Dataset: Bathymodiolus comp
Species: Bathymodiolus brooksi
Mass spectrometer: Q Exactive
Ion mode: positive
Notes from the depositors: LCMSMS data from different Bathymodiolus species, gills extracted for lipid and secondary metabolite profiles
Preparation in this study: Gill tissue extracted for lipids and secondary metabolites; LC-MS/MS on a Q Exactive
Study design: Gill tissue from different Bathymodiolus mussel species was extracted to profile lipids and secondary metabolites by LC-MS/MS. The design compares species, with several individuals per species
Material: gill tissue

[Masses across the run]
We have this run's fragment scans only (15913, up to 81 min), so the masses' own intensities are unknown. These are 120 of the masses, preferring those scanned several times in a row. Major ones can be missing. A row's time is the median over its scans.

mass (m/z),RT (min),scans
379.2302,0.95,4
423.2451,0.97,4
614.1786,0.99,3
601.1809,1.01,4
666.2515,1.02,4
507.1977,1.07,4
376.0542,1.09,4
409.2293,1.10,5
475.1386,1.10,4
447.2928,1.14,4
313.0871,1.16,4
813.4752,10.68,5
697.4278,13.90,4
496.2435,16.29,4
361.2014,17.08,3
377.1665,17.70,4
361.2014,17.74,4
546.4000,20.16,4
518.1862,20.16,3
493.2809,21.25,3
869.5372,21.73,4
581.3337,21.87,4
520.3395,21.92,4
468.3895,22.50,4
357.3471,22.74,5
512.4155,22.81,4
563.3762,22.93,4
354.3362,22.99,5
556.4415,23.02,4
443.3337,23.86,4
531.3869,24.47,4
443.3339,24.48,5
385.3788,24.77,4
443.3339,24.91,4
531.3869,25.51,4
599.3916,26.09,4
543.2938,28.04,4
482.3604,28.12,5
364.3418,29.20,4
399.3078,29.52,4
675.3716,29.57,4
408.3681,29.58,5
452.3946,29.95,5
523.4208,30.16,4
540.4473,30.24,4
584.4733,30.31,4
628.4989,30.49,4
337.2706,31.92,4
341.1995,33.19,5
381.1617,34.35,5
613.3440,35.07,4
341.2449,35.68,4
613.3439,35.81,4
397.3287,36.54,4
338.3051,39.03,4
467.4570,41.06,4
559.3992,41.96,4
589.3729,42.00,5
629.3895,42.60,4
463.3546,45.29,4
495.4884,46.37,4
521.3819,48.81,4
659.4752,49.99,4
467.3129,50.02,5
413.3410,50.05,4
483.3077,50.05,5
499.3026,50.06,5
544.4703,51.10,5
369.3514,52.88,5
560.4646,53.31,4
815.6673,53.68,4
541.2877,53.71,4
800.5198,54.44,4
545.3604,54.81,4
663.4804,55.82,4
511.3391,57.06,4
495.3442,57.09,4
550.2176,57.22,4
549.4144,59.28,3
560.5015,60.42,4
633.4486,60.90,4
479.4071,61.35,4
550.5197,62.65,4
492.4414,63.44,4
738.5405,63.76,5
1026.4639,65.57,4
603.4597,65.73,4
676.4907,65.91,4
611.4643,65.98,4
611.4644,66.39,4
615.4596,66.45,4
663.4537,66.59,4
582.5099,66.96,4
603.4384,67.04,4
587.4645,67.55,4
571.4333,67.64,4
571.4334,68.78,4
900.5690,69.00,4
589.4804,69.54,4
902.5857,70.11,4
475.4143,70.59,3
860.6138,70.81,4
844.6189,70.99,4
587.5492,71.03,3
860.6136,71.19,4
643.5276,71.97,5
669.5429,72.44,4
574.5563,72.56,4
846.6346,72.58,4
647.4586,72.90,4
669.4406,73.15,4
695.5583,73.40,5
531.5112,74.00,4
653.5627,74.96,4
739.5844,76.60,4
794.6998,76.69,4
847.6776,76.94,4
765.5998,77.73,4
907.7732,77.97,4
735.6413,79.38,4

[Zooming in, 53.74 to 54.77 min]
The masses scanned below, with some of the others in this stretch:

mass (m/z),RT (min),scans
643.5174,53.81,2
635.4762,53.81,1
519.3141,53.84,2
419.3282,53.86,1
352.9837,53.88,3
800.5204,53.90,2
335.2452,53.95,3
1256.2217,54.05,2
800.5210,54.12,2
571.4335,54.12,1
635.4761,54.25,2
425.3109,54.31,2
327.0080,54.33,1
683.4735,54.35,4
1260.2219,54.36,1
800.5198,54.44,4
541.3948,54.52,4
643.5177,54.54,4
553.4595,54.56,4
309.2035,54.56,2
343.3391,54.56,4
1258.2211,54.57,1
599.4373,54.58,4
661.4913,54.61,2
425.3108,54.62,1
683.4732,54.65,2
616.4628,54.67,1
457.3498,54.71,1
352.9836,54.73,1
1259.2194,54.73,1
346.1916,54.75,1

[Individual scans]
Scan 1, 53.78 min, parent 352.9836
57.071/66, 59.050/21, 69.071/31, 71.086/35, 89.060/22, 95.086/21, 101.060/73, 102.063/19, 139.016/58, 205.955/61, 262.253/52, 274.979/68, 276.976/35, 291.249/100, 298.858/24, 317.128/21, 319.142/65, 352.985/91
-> Small ions: 101.060 C5H9O2+, 95.086 C7H11+, 89.060 C4H9O2+, 71.086 C5H11+, 69.071 C5H9+. Possible markers: 89.060 (polyethylene glycol unit).

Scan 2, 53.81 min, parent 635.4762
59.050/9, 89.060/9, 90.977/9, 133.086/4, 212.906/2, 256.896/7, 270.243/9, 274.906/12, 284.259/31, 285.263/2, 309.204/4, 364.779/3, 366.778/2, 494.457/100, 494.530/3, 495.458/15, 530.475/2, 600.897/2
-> Likely the lipid PE-Cer 31:1;O3 (C33H67N2O7P, [M+H]+). Confidence 0.72.
Peak assignments: m/z 494.457 C31H60NO3+; m/z 284.259 C17H34NO2+; m/z 270.243 C16H32NO2+; m/z 59.050 C3H7O+

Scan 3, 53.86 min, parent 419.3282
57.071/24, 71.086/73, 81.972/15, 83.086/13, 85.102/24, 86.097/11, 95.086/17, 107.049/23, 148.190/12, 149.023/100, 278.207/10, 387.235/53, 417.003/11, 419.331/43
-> Small ions: 107.049 C7H7O+, 95.086 C7H11+, 86.097 C5H12N+, 85.102 C6H13+, 83.086 C6H11+.

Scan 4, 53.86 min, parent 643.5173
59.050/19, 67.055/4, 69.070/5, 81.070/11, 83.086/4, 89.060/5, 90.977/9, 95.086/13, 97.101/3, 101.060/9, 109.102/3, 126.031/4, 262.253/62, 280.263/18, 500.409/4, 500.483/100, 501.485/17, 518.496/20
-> [M+H]+ of C36H71N2O5P; a weak lead is CCCCCCCCCC=CCCC=CC(O)C(COP(=O)(O)CCN)NC(=O)CCCCCCCCCCCCCCC or something close to it. Confidence 0.52.
Chance of each structure for C36H71N2O5P [M+H]+: CCCCCCCCCC=CCCC=CC(O)C(COP(=O)(O)CCN)NC(=O)CCCCCCCCCCCCCCC, p=0.37; none of these, p=0.63
Peak assignments: m/z 518.496 C34H64NO2+; m/z 500.483 C34H62NO+; m/z 126.031 C2H9NO3P+; m/z 101.060 C5H9O2+; m/z 95.086 C7H11+; m/z 83.086 C6H11+; m/z 81.070 C6H9+; m/z 69.070 C5H9+; m/z 67.055 C5H7+; m/z 59.050 C3H7O+

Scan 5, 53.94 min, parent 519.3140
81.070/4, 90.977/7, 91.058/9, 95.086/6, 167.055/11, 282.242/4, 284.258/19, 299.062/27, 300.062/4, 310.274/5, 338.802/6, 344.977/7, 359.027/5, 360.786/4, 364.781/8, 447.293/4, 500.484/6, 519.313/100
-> Reads as siloxane background ion. A better scan would help confirm this. Confidence 0.93.

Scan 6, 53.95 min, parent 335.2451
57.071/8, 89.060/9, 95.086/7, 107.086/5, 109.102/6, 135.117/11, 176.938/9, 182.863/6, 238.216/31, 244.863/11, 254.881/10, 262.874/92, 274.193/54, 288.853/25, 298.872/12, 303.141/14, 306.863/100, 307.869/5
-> Small ions: 109.102 C8H13+, 95.086 C7H11+, 89.060 C4H9O2+.

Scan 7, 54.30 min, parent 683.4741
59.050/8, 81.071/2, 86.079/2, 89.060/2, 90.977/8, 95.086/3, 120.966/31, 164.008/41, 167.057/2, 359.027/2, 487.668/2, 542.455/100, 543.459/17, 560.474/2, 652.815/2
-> Ion C35H69N2NaO7P+, likely [M+Na]+ of C35H69N2O7P; structure open. Confidence 0.99. Class: Organic phosphoric acids and derivatives.
Peak assignments: m/z 542.455 C33H61NNaO3+; m/z 164.008 C2H8NNaO4P+; m/z 59.050 C3H7O+

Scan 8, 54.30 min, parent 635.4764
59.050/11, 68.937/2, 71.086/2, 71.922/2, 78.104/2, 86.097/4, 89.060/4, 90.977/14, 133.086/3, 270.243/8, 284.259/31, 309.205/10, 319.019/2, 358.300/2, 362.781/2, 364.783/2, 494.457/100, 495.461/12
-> Likely the lipid PE-Cer 31:1;O3 (C33H67N2O7P, [M+H]+). Confidence 0.73.
Peak assignments: m/z 494.457 C31H60NO3+; m/z 284.259 C17H34NO2+; m/z 270.243 C16H32NO2+; m/z 59.050 C3H7O+

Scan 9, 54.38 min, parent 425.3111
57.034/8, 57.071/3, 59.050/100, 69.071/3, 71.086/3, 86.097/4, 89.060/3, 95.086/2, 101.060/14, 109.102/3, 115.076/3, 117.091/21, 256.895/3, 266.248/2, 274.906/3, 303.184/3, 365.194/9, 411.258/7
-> PPG (7), CC(O)COC(C)COC(C)COC(C)COC(C)COC(C)COC(C)CO or a close isomer (C21H44O8, [M+H]+). Confidence 0.92.
Chance of each structure for C21H44O8 [M+H]+: PPG (7), CC(O)COC(C)COC(C)COC(C)COC(C)COC(C)COC(C)CO, p=0.48; none of these, p=0.52
Peak assignments: m/z 117.091 C6H13O2+; m/z 101.060 C5H9O2+; m/z 59.050 C3H7O+; m/z 57.034 C3H5O+

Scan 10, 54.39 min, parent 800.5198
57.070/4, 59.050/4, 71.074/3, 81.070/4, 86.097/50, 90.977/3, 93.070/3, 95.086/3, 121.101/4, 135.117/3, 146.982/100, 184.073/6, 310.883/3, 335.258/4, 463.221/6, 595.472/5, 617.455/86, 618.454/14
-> Ion C44H76NNaO8P+, likely [M+Na]+ of C44H76NO8P; structure open. Confidence 0.92. Class: Glycerophospholipids.
Peak assignments: m/z 335.258 C21H35O3+; m/z 146.982 C2H5NaO4P+; m/z 86.097 C5H12N+; m/z 57.070 C4H9+

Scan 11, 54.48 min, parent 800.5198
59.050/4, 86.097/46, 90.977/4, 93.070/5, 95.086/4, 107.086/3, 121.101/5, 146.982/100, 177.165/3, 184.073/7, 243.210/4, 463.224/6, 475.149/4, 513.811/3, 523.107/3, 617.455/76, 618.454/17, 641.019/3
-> Ion C44H76NNaO8P+, likely [M+Na]+ of C44H76NO8P; structure open. Confidence 0.91. Class: Glycerophospholipids.
Peak assignments: m/z 463.224 C23H37NaO6P+; m/z 146.982 C2H5NaO4P+; m/z 121.101 C9H13+; m/z 93.070 C7H9+; m/z 86.097 C5H12N+; m/z 59.050 C3H7O+

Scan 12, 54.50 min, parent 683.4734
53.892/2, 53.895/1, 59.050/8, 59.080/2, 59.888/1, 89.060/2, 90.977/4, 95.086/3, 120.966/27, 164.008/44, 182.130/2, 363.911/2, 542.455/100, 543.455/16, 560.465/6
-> Ion C35H69N2NaO7P+, likely [M+Na]+ of C35H69N2O7P; structure open. Confidence 0.99.
Peak assignments: m/z 560.465 C33H63NNaO4+; m/z 542.455 C33H61NNaO3+; m/z 164.008 C2H8NNaO4P+; m/z 59.050 C3H7O+

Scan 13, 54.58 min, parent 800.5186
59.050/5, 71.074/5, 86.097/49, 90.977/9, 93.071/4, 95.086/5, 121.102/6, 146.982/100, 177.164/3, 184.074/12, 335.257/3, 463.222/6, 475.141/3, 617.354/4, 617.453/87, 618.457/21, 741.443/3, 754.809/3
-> Ion C44H76NNaO8P+, likely [M+Na]+ of C44H76NO8P; structure open. Confidence 0.91.
Peak assignments: m/z 617.453 C32H67NaO7P+; m/z 146.982 C2H5NaO4P+; m/z 121.102 C9H13+; m/z 95.086 C7H11+; m/z 86.097 C5H12N+; m/z 59.050 C3H7O+

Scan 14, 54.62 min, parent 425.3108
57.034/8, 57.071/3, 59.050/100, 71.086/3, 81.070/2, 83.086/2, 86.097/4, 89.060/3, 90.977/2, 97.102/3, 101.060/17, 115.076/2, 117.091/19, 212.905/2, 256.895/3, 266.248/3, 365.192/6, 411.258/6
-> PPG (7), CC(O)COC(C)COC(C)COC(C)COC(C)COC(C)COC(C)CO or a close isomer (C21H44O8, [M+H]+). Confidence 0.92. Class: Organooxygen compounds.
Chance of each structure for C21H44O8 [M+H]+: PPG (7), CC(O)COC(C)COC(C)COC(C)COC(C)COC(C)COC(C)CO, p=0.48; none of these, p=0.52
Peak assignments: m/z 117.091 C6H13O2+; m/z 101.060 C5H9O2+; m/z 59.050 C3H7O+; m/z 57.034 C3H5O+

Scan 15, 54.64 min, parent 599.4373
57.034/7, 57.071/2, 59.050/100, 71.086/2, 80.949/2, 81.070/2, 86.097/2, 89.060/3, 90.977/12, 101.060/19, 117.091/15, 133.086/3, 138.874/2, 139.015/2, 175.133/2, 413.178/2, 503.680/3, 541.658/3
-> [M+H]+ of C30H62O11; a weak lead is CC(O)COC(C)COC(C)COC(C)COC(C)COCC(C)OCC(C)OCC(C)OCC(C)OCC(C)O or something close to it. Confidence 0.52. Class: Organooxygen compounds.
Peak assignments: m/z 117.091 C6H13O2+; m/z 101.060 C5H9O2+; m/z 59.050 C3H7O+; m/z 57.034 C3H5O+

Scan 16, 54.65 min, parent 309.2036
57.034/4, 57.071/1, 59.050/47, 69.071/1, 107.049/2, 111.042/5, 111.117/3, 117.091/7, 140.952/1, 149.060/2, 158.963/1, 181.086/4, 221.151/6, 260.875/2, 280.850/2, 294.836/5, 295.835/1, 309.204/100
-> [M+Na]+ of C16H30O4; a weak lead is 2,2,4-Trimethyl-1,3-pentadienol diisobutyrate, CC(C)C(=O)OCC(C)(C)C(OC(=O)C(C)C)C(C)C or something close to it. Confidence 0.61.
Chance of each structure for C16H30O4 [M+Na]+: 2,2,4-Trimethyl-1,3-pentadienol diisobutyrate, CC(C)C(=O)OCC(C)(C)C(OC(=O)C(C)C)C(C)C, p=0.30; none of these, p=0.70
Peak assignments: m/z 309.204 C16H30NaO4+ (precursor); m/z 221.151 C12H22NaO2+ (loss of C4H8O2); m/z 117.091 C6H13O2+; m/z 111.117 C8H15+; m/z 111.042 C4H8NaO2+; m/z 107.049 C7H7O+; m/z 59.050 C3H7O+; m/z 57.034 C3H5O+

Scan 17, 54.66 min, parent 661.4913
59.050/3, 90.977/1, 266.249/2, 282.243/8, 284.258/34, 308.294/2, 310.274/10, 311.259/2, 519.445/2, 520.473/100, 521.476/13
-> Ion C35H70N2O7P+, likely [M+H]+ of C35H69N2O7P; structure open. Confidence 0.84.
Peak assignments: m/z 520.473 C33H62NO3+; m/z 310.274 C19H36NO2+; m/z 284.258 C17H34NO2+; m/z 282.243 C17H32NO2+

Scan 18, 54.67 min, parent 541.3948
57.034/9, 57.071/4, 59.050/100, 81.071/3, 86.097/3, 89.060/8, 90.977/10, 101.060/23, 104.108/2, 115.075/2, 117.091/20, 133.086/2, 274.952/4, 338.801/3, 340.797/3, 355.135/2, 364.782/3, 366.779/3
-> [M+H]+ of C27H56O10; best candidate, uncertain: PPG (9), CC(O)COC(C)COC(C)COC(C)COC(C)COC(C)COC(C)COC(C)COC(C)CO. Confidence 0.62.
Chance of each structure for C27H56O10 [M+H]+: PPG (9), CC(O)COC(C)COC(C)COC(C)COC(C)COC(C)COC(C)COC(C)COC(C)CO, p=0.62; none of these, p=0.38
Peak assignments: m/z 117.091 C6H13O2+; m/z 101.060 C5H9O2+; m/z 89.060 C4H9O2+; m/z 59.050 C3H7O+; m/z 57.034 C3H5O+

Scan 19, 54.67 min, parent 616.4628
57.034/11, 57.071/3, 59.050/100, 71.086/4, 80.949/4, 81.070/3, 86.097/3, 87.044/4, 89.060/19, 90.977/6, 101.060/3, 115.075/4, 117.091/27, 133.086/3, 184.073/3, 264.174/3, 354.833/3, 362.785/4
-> PPG (10), CC(O)COC(C)COC(C)COC(C)COC(C)COC(C)COC(C)COC(C)COC(C)COC(C)CO or a close isomer (C30H62O11, [M+NH4]+). Confidence 0.94. Class: Organooxygen compounds.
Chance of each structure for C30H62O11 [M+NH4]+: PPG (10), CC(O)COC(C)COC(C)COC(C)COC(C)COC(C)COC(C)COC(C)COC(C)COC(C)CO, p=0.29; none of these, p=0.71
Peak assignments: m/z 117.091 C6H13O2+; m/z 115.075 C6H11O2+; m/z 89.060 C4H9O2+; m/z 87.044 C4H7O2+; m/z 71.086 C5H11+; m/z 59.050 C3H7O+; m/z 57.034 C3H5O+

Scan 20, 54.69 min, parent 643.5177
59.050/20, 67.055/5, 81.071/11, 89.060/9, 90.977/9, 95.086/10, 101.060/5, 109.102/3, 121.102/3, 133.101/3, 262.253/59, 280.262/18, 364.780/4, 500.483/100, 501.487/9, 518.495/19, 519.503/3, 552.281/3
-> Ion formula C36H72N2O5P+; adduct and structure open.

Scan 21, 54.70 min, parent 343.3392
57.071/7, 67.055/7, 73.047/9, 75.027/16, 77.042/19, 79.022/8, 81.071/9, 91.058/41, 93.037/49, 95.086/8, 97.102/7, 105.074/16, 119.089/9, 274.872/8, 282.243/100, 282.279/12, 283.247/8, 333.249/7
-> Small ions: 97.102 C7H13+, 95.086 C7H11+, 81.071 C6H9+.

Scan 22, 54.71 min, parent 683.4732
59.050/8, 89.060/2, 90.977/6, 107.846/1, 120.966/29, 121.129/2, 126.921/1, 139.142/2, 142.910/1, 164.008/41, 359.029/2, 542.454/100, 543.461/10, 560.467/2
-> Ion C35H69N2NaO7P+, likely [M+Na]+ of C35H69N2O7P; structure open. Confidence 0.99.
Peak assignments: m/z 542.454 C33H61NNaO3+; m/z 164.008 C2H8NNaO4P+; m/z 59.050 C3H7O+

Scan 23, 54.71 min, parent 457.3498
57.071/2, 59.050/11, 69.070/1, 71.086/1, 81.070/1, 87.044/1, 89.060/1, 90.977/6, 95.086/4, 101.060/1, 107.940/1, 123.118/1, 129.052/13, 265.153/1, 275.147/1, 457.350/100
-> Small ions: 101.060 C5H9O2+, 95.086 C7H11+, 89.060 C4H9O2+, 87.044 C4H7O2+, 81.070 C6H9+, 71.086 C5H11+, 69.070 C5H9+.

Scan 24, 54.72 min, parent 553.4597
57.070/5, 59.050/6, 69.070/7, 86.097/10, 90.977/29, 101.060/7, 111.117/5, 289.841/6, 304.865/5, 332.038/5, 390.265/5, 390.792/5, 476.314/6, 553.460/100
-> Small ions: 111.117 C8H15+, 101.060 C5H9O2+, 86.097 C5H12N+, 69.070 C5H9+, 59.050 C3H7O+, 57.070 C4H9+. Possible markers: 86.097 (leucine or isoleucine immonium).

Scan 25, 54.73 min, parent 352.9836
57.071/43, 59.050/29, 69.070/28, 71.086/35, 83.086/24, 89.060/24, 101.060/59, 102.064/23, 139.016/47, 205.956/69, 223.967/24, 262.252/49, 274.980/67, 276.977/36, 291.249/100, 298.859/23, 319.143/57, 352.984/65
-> Small ions: 101.060 C5H9O2+, 89.060 C4H9O2+, 83.086 C6H11+, 71.086 C5H11+, 69.070 C5H9+, 59.050 C3H7O+. Possible markers: 89.060 (polyethylene glycol unit).

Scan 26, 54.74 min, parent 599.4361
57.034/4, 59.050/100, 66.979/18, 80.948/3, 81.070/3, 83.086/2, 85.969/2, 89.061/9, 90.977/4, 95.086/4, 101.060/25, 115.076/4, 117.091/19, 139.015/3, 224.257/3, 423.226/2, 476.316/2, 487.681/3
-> [M+H]+ of C30H62O11; a weak lead is CC(O)COC(C)COC(C)COC(C)COC(C)COCC(C)OCC(C)OCC(C)OCC(C)OCC(C)O or something close to it. Confidence 0.52. Class: Organooxygen compounds.
Peak assignments: m/z 117.091 C6H13O2+; m/z 115.076 C6H11O2+; m/z 101.060 C5H9O2+; m/z 95.086 C7H11+; m/z 89.061 C4H9O2+; m/z 59.050 C3H7O+; m/z 57.034 C3H5O+

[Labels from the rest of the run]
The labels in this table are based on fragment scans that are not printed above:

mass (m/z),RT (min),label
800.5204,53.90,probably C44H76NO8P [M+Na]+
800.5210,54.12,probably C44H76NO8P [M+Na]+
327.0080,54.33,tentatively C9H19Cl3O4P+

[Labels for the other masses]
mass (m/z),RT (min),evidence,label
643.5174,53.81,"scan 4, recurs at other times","tentatively CCCCCCCCCC=CCCC=CC(O)C(COP(=O)(O)CCN)NC(=O)CCCCCCCCCCCCCCC or an isomer, C36H71N2O5P [M+H]+ (perhaps background, or a peak's tail)"
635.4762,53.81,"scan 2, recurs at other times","likely PE-Cer 31:1;O3, C33H67N2O7P [M+H]+ (perhaps background, or a peak's tail)"
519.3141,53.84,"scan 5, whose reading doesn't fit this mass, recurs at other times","unlabelled (perhaps background, or a peak's tail)"
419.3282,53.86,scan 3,unlabelled
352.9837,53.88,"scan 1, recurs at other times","unlabelled (perhaps background, or a peak's tail)"
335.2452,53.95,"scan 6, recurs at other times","unlabelled (perhaps background, or a peak's tail)"
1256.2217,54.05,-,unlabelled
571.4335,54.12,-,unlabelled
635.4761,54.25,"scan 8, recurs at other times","likely PE-Cer 31:1;O3, C33H67N2O7P [M+H]+ (perhaps background, or a peak's tail)"
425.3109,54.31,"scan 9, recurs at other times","PPG (7) or an isomer, C21H44O8 [M+H]+, usually a lab contaminant (perhaps background, or a peak's tail)"
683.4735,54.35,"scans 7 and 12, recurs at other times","probably C35H69N2O7P [M+Na]+ (perhaps background, or a peak's tail)"
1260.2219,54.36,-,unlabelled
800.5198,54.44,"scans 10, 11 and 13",probably C44H76NO8P [M+Na]+
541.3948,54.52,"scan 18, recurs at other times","tentatively PPG (9), C27H56O10 [M+H]+, usually a lab contaminant (perhaps background, or a peak's tail)"
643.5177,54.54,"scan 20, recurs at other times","probably C36H72N2O5P+ (perhaps background, or a peak's tail)"
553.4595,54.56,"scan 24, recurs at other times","unlabelled (perhaps background, or a peak's tail)"
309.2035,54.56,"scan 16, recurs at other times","tentatively 2,2,4-Trimethyl-1,3-pentadienol diisobutyrate or an isomer, C16H30O4 [M+Na]+, usually a lab contaminant (perhaps background, or a peak's tail)"
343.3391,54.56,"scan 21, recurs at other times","unlabelled (perhaps background, or a peak's tail)"
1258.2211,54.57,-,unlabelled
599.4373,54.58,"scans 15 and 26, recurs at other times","tentatively CC(O)COC(C)COC(C)COC(C)COC(C)COCC(C)OCC(C)OCC(C)OCC(C)OCC(C)O or an isomer, C30H62O11 [M+H]+, usually a lab contaminant (perhaps background, or a peak's tail)"
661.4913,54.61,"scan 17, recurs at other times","probably C35H69N2O7P [M+H]+ (perhaps background, or a peak's tail)"
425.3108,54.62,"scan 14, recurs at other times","PPG (7) or an isomer, C21H44O8 [M+H]+, usually a lab contaminant (perhaps background, or a peak's tail)"
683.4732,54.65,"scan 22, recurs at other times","probably C35H69N2O7P [M+Na]+ (perhaps background, or a peak's tail)"
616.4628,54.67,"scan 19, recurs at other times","PPG (10) or an isomer, C30H62O11 [M+NH4]+, usually a lab contaminant (perhaps background, or a peak's tail)"
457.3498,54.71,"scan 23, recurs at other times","unlabelled (perhaps background, or a peak's tail)"
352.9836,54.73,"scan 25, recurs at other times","unlabelled (perhaps background, or a peak's tail)"
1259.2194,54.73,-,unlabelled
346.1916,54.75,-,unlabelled